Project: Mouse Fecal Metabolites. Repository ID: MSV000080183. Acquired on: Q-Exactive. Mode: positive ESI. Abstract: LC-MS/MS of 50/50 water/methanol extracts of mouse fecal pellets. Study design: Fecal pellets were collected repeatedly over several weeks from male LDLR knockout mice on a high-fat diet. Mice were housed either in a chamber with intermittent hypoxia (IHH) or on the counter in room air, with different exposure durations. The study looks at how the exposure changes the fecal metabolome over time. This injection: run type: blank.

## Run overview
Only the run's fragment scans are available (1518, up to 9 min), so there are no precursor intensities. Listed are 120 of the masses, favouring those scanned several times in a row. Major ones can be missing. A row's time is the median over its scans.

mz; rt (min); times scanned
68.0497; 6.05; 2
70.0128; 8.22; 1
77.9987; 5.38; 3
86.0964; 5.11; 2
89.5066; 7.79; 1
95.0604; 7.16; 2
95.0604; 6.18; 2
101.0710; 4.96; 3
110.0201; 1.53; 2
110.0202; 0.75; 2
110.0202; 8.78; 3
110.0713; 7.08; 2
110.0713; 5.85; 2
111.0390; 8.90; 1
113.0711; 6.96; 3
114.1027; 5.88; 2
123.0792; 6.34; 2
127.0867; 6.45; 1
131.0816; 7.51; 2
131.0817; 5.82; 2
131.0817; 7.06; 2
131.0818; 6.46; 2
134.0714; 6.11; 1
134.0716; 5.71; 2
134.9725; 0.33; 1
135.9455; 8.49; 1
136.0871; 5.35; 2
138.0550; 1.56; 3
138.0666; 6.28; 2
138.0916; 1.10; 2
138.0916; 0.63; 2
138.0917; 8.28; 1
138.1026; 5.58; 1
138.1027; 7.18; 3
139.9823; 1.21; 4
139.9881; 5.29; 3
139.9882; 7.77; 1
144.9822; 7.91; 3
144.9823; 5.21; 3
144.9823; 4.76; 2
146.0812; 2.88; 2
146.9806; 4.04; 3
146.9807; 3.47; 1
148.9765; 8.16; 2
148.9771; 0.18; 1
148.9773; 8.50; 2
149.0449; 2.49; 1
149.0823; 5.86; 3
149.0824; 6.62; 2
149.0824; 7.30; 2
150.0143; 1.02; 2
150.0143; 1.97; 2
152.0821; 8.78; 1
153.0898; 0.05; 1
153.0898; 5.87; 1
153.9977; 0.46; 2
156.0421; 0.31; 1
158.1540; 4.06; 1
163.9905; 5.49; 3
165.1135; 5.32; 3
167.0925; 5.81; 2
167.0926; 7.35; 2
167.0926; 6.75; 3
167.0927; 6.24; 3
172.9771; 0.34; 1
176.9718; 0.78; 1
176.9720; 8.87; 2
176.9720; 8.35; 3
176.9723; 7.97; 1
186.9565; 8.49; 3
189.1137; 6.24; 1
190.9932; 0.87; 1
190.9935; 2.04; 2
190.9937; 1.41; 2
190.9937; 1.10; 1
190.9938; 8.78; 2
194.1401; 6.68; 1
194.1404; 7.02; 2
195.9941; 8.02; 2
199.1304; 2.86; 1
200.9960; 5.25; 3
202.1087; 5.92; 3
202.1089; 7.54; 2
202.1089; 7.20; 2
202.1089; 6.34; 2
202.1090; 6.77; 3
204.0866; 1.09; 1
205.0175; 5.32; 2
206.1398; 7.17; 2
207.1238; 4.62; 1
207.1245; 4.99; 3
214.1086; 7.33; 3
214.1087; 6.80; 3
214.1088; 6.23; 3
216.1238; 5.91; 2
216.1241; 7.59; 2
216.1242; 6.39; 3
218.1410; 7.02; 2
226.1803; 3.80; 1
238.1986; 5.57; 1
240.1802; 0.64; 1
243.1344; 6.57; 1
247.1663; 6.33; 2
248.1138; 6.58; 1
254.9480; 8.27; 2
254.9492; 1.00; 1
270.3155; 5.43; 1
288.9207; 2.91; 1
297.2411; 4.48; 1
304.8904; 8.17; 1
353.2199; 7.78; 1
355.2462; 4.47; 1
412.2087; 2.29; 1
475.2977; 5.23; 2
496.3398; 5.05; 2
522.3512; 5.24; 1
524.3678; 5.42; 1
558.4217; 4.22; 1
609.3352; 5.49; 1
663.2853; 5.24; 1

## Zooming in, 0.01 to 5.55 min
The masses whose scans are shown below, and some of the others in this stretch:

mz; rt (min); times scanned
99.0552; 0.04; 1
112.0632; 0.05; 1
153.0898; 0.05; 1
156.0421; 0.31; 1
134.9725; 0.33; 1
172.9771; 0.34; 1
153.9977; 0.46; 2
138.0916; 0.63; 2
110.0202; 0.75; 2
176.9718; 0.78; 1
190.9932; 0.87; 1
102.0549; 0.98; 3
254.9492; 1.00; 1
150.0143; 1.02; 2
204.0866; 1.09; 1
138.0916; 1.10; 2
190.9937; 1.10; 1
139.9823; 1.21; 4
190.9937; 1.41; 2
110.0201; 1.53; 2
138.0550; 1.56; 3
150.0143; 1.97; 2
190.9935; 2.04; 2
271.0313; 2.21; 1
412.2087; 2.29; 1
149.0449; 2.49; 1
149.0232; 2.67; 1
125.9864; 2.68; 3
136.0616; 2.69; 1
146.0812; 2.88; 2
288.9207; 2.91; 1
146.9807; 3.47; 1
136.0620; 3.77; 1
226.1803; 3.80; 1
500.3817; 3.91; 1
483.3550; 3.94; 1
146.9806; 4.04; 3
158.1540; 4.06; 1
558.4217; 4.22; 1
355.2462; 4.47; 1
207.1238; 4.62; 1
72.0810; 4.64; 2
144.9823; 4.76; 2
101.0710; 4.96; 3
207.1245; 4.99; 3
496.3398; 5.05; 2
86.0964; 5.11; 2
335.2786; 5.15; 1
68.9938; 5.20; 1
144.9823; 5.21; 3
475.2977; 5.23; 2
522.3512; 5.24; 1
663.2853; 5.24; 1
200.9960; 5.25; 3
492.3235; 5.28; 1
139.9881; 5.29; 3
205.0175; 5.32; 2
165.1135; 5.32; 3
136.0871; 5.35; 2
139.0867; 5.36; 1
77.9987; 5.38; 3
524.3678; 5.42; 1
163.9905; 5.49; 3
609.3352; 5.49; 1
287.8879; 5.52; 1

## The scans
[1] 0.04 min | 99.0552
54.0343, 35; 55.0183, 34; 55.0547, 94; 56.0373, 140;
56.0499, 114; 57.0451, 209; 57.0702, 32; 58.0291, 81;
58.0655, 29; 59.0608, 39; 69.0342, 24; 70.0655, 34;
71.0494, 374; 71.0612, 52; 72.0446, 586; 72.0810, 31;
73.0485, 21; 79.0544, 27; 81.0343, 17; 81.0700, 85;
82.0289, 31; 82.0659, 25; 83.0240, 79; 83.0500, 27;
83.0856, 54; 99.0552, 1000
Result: Likely formula C4H6N2O ([M+H]+, ion C4H7N2O+).
Peaks: 54.0343 = C3H4N+ loss of CH3NO | 55.0183 = C3H3O+ loss of CH4N2 | 56.0499 = C3H6N+ loss of HNCO | 57.0451 = C2H5N2+ loss of C2H2O | 58.0291 = C2H4NO+ loss of C2H3N | 71.0612 = C3H7N2+ loss of CO | 72.0446 = C3H6NO+ loss of HCN | 82.0289 = C4H4NO+ loss of NH3 | 83.0240 = C3H3N2O+ loss of CH4 | 99.0552 = C4H7N2O+ precursor

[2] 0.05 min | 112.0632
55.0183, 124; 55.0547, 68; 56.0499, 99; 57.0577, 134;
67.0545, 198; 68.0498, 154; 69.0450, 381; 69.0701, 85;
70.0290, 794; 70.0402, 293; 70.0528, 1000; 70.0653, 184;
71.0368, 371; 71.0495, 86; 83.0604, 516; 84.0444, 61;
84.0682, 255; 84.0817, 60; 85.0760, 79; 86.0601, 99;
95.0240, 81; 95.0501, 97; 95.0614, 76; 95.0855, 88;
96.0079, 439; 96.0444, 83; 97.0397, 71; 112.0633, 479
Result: Ion formula probably C3H6N5+. The call may need more than this one scan.

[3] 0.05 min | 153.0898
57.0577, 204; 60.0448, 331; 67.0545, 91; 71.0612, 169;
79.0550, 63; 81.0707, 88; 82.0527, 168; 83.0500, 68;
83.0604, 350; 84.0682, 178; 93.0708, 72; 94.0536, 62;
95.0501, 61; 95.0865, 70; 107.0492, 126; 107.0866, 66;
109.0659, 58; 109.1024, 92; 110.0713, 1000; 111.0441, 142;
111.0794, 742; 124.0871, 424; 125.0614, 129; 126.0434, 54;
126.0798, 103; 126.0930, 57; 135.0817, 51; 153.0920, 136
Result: Ion formula probably C9H13O2+.
Structure candidates for C9H12O2 [M+H]+, most likely first: 3,5-Dimethoxytoluene, COc1cc(C)cc(OC)c1, p=0.18 | Trimethylhydroquinone, Cc1cc(O)c(C)c(C)c1O, p=0.07 | 4-methyl-2-propylcyclopent-4-ene-1,3-dione, CCCC1C(=O)C=C(C)C1=O, p=0.07 | 1-(5-methoxycyclohexa-1,4-dien-1-yl)ethanone, COC1=CCC=C(C(C)=O)C1, p=0.05 | not listed, p=0.63
Peaks: 67.0545 = C5H7+ loss of C4H6O2 | 79.0550 = C6H7+ loss of C3H6O2 | 81.0707 = C6H9+ loss of C3H4O2 | 83.0500 = C5H7O+ loss of C4H6O | 93.0708 = C7H9+ loss of C2H4O2 | 95.0501 = C6H7O+ loss of C3H6O | 95.0865 = C7H11+ loss of C2H2O2 | 107.0492 = C7H7O+ loss of C2H6O | 107.0866 = C8H11+ loss of CH2O2 | 109.0659 = C7H9O+ loss of C2H4O | 109.1024 = C8H13+ loss of CO2 | 111.0441 = C6H7O2+ loss of C3H6 | 111.0794 = C7H11O+ loss of C2H2O | 125.0614 = C7H9O2+ loss of C2H4 | 135.0817 = C9H11O+ loss of H2O | 153.0920 = C9H13O2+ precursor

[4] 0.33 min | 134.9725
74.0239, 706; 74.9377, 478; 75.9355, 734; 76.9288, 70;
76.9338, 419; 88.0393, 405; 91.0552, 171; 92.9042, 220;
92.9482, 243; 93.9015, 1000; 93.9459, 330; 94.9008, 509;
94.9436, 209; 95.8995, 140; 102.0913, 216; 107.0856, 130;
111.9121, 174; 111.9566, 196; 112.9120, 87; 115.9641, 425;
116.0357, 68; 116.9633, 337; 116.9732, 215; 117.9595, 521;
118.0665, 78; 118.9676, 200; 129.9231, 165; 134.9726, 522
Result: Likely inorganic or metal-containing ion.

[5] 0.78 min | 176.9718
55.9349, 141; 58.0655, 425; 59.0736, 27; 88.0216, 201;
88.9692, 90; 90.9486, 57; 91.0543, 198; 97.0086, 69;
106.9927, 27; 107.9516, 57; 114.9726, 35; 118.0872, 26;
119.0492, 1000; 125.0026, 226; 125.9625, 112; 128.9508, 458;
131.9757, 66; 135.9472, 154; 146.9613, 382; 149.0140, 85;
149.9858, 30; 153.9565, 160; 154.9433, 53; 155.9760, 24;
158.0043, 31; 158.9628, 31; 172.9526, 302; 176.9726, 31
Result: Likely inorganic or metal-containing ion.

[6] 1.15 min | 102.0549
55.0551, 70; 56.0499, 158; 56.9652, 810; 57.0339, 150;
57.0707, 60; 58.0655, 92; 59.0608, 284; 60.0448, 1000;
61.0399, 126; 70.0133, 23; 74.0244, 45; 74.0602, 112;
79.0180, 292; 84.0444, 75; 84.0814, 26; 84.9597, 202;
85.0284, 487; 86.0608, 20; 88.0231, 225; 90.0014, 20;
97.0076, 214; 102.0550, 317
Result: Composition C4H8NO2+; not identified further.

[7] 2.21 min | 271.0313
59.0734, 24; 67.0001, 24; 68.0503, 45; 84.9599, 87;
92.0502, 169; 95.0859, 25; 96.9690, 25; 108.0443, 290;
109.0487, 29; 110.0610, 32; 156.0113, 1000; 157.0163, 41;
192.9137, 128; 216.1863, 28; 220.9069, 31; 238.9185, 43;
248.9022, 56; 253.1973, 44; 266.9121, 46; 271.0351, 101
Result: Likely sulfamethizole, Cc1nnc(NS(=O)(=O)c2ccc(N)cc2)s1 (C9H10N4O2S2, [M+H]+).
Structure candidates for C9H10N4O2S2 [M+H]+, most likely first: sulfamethizole, Cc1nnc(NS(=O)(=O)c2ccc(N)cc2)s1, p=0.90 | not listed, p=0.10
Peaks: 68.0503 = C4H6N+ | 92.0502 = C6H6N+ | 108.0443 = C6H6NO+ | 156.0113 = C6H6NO2S+ | 271.0351 = C9H11N4O2S2+ precursor

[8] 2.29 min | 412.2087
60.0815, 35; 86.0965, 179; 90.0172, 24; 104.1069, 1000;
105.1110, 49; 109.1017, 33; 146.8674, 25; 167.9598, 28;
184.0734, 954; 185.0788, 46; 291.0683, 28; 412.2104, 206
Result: A weak lead: LPC 9:1;O, C17H34NO8P, [M+H]+.
Peaks: 86.0965 = C5H12N+ | 104.1069 = C5H14NO+ | 184.0734 = C5H15NO4P+ | 412.2104 = C17H35NO8P+ precursor

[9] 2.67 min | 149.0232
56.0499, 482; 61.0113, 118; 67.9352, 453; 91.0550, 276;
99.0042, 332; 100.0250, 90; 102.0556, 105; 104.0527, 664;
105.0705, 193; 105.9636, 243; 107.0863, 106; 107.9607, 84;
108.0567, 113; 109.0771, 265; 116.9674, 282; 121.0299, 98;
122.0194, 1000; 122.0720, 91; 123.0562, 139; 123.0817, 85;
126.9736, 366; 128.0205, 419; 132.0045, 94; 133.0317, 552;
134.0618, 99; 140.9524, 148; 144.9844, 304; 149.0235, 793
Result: Ion formula probably C8H5O3+. A better scan would help confirm this. Much of the strong signal is not assigned to this ion.

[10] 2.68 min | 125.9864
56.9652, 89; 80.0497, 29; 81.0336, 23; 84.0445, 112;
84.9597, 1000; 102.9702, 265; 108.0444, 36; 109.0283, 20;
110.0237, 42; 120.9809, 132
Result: Reads as calcium adduct ion (CaC3H4NO2+).

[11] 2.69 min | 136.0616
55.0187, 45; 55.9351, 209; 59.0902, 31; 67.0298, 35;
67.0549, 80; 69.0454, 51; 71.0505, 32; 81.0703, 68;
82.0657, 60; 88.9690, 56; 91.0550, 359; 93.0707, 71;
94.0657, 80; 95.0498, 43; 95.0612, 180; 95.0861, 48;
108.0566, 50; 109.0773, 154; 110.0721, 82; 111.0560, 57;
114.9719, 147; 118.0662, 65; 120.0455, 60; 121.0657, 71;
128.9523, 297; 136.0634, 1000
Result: Ion formula probably C5H6N5+. The call may need more than this one scan.

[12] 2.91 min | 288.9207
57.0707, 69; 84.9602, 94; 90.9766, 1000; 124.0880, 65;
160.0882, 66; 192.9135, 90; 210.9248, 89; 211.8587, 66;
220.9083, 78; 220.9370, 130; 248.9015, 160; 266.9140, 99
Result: Likely inorganic or metal-containing ion.

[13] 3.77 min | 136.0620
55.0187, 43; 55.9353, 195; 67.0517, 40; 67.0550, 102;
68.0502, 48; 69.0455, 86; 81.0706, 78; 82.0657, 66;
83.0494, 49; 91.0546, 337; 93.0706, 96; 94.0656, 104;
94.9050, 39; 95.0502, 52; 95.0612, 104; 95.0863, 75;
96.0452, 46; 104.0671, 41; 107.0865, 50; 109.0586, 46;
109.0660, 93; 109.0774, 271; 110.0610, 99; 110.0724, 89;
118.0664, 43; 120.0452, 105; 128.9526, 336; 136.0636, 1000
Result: Ion formula probably C5H6N5+. A better scan would help confirm this.

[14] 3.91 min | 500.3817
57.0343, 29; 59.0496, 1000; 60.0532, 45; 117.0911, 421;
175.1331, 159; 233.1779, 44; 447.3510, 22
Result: Likely PPG (8), CC(O)COC(C)COC(C)COC(C)COC(C)COC(C)COC(C)COC(C)CO (C24H50O9, [M+NH4]+).
Structure candidates for C24H50O9 [M+NH4]+, most likely first: PPG (8), CC(O)COC(C)COC(C)COC(C)COC(C)COC(C)COC(C)COC(C)CO, p=0.72 | CC(O)COC(C)COC(C)COC(C)COCC(C)OCC(C)OCC(C)OCC(C)O, p=0.06 | not listed, p=0.22
Peaks: 59.0496 = C3H7O+ | 117.0911 = C6H13O2+ | 175.1331 = C9H19O3+

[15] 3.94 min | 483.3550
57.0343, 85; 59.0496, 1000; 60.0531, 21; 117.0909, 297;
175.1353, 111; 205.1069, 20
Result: Elutes with scan 14, and together they fit one molecule, C24H50O9, as [M+NH4]+ there and [M+H]+ here. Level 2: PPG (8) | C24H50O9 | [M+H]+ | CC(O)COC(C)COC(C)COC(C)COC(C)COC(C)COC(C)COC(C)CO.
Peaks: 57.0343 = C3H5O+ | 59.0496 = C3H7O+ | 117.0909 = C6H13O2+

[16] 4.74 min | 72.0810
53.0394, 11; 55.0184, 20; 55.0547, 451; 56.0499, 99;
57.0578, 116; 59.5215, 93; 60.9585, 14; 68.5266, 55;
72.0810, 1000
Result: Likely formula C4H9N ([M+H]+, ion C4H10N+).
Peaks: 55.0547 = C4H7+ loss of NH3 | 56.0499 = C3H6N+ loss of CH4 | 72.0810 = C4H10N+ precursor

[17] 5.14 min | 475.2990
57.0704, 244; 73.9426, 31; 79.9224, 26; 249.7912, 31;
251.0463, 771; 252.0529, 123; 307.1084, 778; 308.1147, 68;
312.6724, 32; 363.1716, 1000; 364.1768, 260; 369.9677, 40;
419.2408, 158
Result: Likely formula C28H43O4P ([M+H]+, ion C28H44O4P+).
Peaks: 57.0704 = C4H9+ | 251.0463 = C12H12O4P+ | 307.1084 = C16H20O4P+ | 363.1716 = C20H28O4P+

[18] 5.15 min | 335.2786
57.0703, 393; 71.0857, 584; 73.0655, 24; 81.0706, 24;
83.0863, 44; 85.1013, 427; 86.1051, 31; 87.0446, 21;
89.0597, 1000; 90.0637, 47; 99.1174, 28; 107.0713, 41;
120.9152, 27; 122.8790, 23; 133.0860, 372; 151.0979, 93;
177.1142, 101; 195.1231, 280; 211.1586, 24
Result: Tentatively 2-[2-[2-(2-decoxyethoxy)ethoxy]ethoxy]ethanol, CCCCCCCCCCOCCOCCOCCOCCO or a related isomer (C18H38O5, [M+H]+). Class: Organooxygen compounds.
Peaks: 57.0703 = C4H9+ | 71.0857 = C5H11+ | 83.0863 = C6H11+ | 85.1013 = C6H13+ | 107.0713 = C4H11O3+ | 151.0979 = C6H15O4+ | 195.1231 = C8H19O5+

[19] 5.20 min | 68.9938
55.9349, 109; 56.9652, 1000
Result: Likely inorganic or metal-containing ion. A better scan would help confirm this.

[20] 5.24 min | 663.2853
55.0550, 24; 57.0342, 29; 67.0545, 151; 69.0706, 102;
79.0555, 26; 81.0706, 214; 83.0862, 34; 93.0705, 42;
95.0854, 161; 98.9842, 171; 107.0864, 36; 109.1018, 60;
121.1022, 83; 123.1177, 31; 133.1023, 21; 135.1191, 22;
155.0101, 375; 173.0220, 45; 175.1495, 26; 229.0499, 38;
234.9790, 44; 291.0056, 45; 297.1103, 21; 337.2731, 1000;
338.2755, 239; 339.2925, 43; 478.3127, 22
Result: Low-mass fragments fit 121.1022 C9H13+, 81.0706 C6H9+, 69.0706 C5H9+. Formula: undetermined. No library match.

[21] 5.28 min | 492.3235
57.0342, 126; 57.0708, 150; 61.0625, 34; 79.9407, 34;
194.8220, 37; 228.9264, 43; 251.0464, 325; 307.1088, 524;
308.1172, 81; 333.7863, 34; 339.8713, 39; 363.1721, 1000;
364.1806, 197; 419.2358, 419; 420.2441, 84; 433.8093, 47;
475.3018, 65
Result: Comes out with scan 17, and together they fit one molecule, C28H43O4P, as [M+H]+ there and [M+NH4]+ here. Tentatively bis(2,4-ditert-butylphenyl) hydrogen phosphate, CC(C)(C)c1ccc(OP(=O)(O)Oc2ccc(C(C)(C)C)cc2C(C)(C)C)c(C(C)(C)C)c1 or a related isomer (C28H43O4P, [M+NH4]+).
Structure candidates for C28H43O4P [M+NH4]+, most likely first: bis(2,4-ditert-butylphenyl) hydrogen phosphate, CC(C)(C)c1ccc(OP(=O)(O)Oc2ccc(C(C)(C)C)cc2C(C)(C)C)c(C(C)(C)C)c1, p=0.50 | bis(2,6-ditert-butylphenyl) hydrogen phosphate, CC(C)(C)c1cccc(C(C)(C)C)c1OP(=O)(O)Oc1c(C(C)(C)C)cccc1C(C)(C)C, p=0.04 | bis(3,5-ditert-butylphenyl) hydrogen phosphate, CC(C)(C)c1cc(OP(=O)(O)Oc2cc(C(C)(C)C)cc(C(C)(C)C)c2)cc(C(C)(C)C)c1, p=0.03 | not listed, p=0.43
Peaks: 57.0342 = C3H5O+ | 57.0708 = C4H9+ | 251.0464 = C12H12O4P+ | 307.1088 = C16H20O4P+ | 363.1721 = C20H28O4P+ | 419.2358 = C24H36O4P+ loss of C4H11N | 475.3018 = C28H44O4P+ loss of NH3

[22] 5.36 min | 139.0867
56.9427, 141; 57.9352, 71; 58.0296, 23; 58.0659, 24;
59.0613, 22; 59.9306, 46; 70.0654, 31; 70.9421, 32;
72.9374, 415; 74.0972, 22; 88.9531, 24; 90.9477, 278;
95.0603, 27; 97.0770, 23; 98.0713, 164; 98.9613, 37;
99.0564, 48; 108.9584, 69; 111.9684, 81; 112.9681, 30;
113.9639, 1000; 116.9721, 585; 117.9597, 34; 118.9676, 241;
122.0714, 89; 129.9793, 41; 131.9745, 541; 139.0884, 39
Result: Ion formula probably C7H11N2O+. The call may need more than this one scan. Much of the strong signal is not assigned to this ion.

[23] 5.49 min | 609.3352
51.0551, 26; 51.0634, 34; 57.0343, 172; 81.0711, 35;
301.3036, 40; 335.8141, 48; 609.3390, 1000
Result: Likely Cc1cc(CCC(=O)OCCOCCOCCOC(=O)CCc2cc(C)c(O)c(C(C)(C)C)c2)cc(C(C)(C)C)c1O (C34H50O8, [M+Na]+). Class: Benzene and substituted derivatives. This ion alone may not settle the call.
Peaks: 57.0343 = C3H5O+ | 81.0711 = C6H9+ | 609.3390 = C34H50NaO8+ precursor

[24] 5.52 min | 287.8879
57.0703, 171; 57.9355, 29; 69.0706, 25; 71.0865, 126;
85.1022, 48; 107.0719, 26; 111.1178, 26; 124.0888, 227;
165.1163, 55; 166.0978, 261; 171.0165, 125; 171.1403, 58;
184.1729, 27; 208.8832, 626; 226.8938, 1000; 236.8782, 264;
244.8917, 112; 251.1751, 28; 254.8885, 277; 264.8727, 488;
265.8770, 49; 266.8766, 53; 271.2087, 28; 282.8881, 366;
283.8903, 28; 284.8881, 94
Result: Likely inorganic or metal-containing ion.

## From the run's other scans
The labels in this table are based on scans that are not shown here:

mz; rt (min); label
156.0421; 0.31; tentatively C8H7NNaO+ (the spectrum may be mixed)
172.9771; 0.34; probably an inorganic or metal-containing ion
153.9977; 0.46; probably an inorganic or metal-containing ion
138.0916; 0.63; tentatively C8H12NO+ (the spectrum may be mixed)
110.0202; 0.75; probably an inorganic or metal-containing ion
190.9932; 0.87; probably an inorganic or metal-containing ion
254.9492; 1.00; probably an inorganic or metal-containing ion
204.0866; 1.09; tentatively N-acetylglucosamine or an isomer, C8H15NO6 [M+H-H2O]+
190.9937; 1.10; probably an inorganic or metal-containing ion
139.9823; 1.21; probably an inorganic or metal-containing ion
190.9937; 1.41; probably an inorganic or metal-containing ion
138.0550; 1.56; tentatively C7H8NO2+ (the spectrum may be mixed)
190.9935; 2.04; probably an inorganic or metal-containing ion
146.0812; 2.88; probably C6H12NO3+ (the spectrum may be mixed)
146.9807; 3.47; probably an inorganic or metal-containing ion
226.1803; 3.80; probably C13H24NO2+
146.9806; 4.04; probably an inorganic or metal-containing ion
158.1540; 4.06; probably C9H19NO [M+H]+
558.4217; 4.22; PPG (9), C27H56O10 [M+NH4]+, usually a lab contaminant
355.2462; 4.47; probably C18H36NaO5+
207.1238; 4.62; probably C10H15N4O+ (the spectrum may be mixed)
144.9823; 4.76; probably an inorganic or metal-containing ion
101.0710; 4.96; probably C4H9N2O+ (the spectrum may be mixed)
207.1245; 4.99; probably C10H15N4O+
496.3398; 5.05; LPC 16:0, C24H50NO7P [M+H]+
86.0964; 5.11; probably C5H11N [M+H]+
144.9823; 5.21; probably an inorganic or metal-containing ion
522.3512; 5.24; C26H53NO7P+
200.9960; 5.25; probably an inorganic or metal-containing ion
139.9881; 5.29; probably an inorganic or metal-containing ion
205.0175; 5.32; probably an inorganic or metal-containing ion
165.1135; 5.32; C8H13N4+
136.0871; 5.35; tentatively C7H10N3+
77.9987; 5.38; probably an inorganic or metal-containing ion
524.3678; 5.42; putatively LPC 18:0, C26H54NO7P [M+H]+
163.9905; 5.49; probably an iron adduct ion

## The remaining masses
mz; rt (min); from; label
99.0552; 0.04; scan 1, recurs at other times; probably C4H6N2O [M+H]+ (perhaps background, or a peak's tail)
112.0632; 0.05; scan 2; tentatively C3H6N5+
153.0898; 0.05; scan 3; tentatively C9H13O2+
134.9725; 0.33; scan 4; probably an inorganic or metal-containing ion
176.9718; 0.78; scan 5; probably an inorganic or metal-containing ion
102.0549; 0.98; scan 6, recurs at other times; probably C4H8NO2+ (perhaps background, or a peak's tail)
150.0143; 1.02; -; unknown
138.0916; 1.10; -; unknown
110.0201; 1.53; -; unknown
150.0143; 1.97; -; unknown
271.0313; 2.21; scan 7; likely sulfamethizole, C9H10N4O2S2 [M+H]+, often an added standard
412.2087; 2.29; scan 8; tentatively LPC 9:1;O, C17H34NO8P [M+H]+
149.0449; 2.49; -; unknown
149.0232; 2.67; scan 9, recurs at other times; tentatively C8H5O3+ (the spectrum may be mixed) (perhaps background, or a peak's tail)
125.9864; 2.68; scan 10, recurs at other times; probably a calcium adduct ion (perhaps background, or a peak's tail)
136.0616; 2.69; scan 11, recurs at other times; tentatively C5H6N5+ (perhaps background, or a peak's tail)
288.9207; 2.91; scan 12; probably an inorganic or metal-containing ion
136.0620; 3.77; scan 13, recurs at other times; tentatively C5H6N5+ (perhaps background, or a peak's tail)
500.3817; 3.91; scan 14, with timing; probably [M+NH4]+ of the molecule that gives 483.3550 (putatively PPG (8)), usually a lab contaminant
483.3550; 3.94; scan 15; putatively PPG (8), C24H50O9 [M+H]+, usually a lab contaminant
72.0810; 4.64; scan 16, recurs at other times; probably C4H9N [M+H]+ (perhaps background, or a peak's tail)
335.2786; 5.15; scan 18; tentatively 2-[2-[2-(2-decoxyethoxy)ethoxy]ethoxy]ethanol or an isomer, C18H38O5 [M+H]+, usually a lab contaminant
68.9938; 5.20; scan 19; probably an inorganic or metal-containing ion
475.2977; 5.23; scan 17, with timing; probably [M+H]+ of the molecule that gives 492.3235 (C28H43O4P), usually a lab contaminant
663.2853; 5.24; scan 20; unknown
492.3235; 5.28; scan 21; tentatively bis(2,4-ditert-butylphenyl) hydrogen phosphate or an isomer, C28H43O4P [M+NH4]+, usually a lab contaminant
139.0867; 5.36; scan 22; tentatively C7H11N2O+ (the spectrum may be mixed)
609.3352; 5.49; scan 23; likely Cc1cc(CCC(=O)OCCOCCOCCOC(=O)CCc2cc(C)c(O)c(C(C)(C)C)c2)cc(C(C)(C)C)c1O, C34H50O8 [M+Na]+, usually a lab contaminant
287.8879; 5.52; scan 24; probably an inorganic or metal-containing ion

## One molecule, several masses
- At 3.94 min, 2 masses probably come from one molecule, putatively PPG (8) (C24H50O9), usually a lab contaminant: 483.3550 [M+H]+ and 500.3817 [M+NH4]+.
- At 5.28 min, 2 masses probably come from one molecule, tentatively bis(2,4-ditert-butylphenyl) hydrogen phosphate or an isomer (C28H43O4P), usually a lab contaminant: 492.3235 [M+NH4]+ and 475.2977 [M+H]+.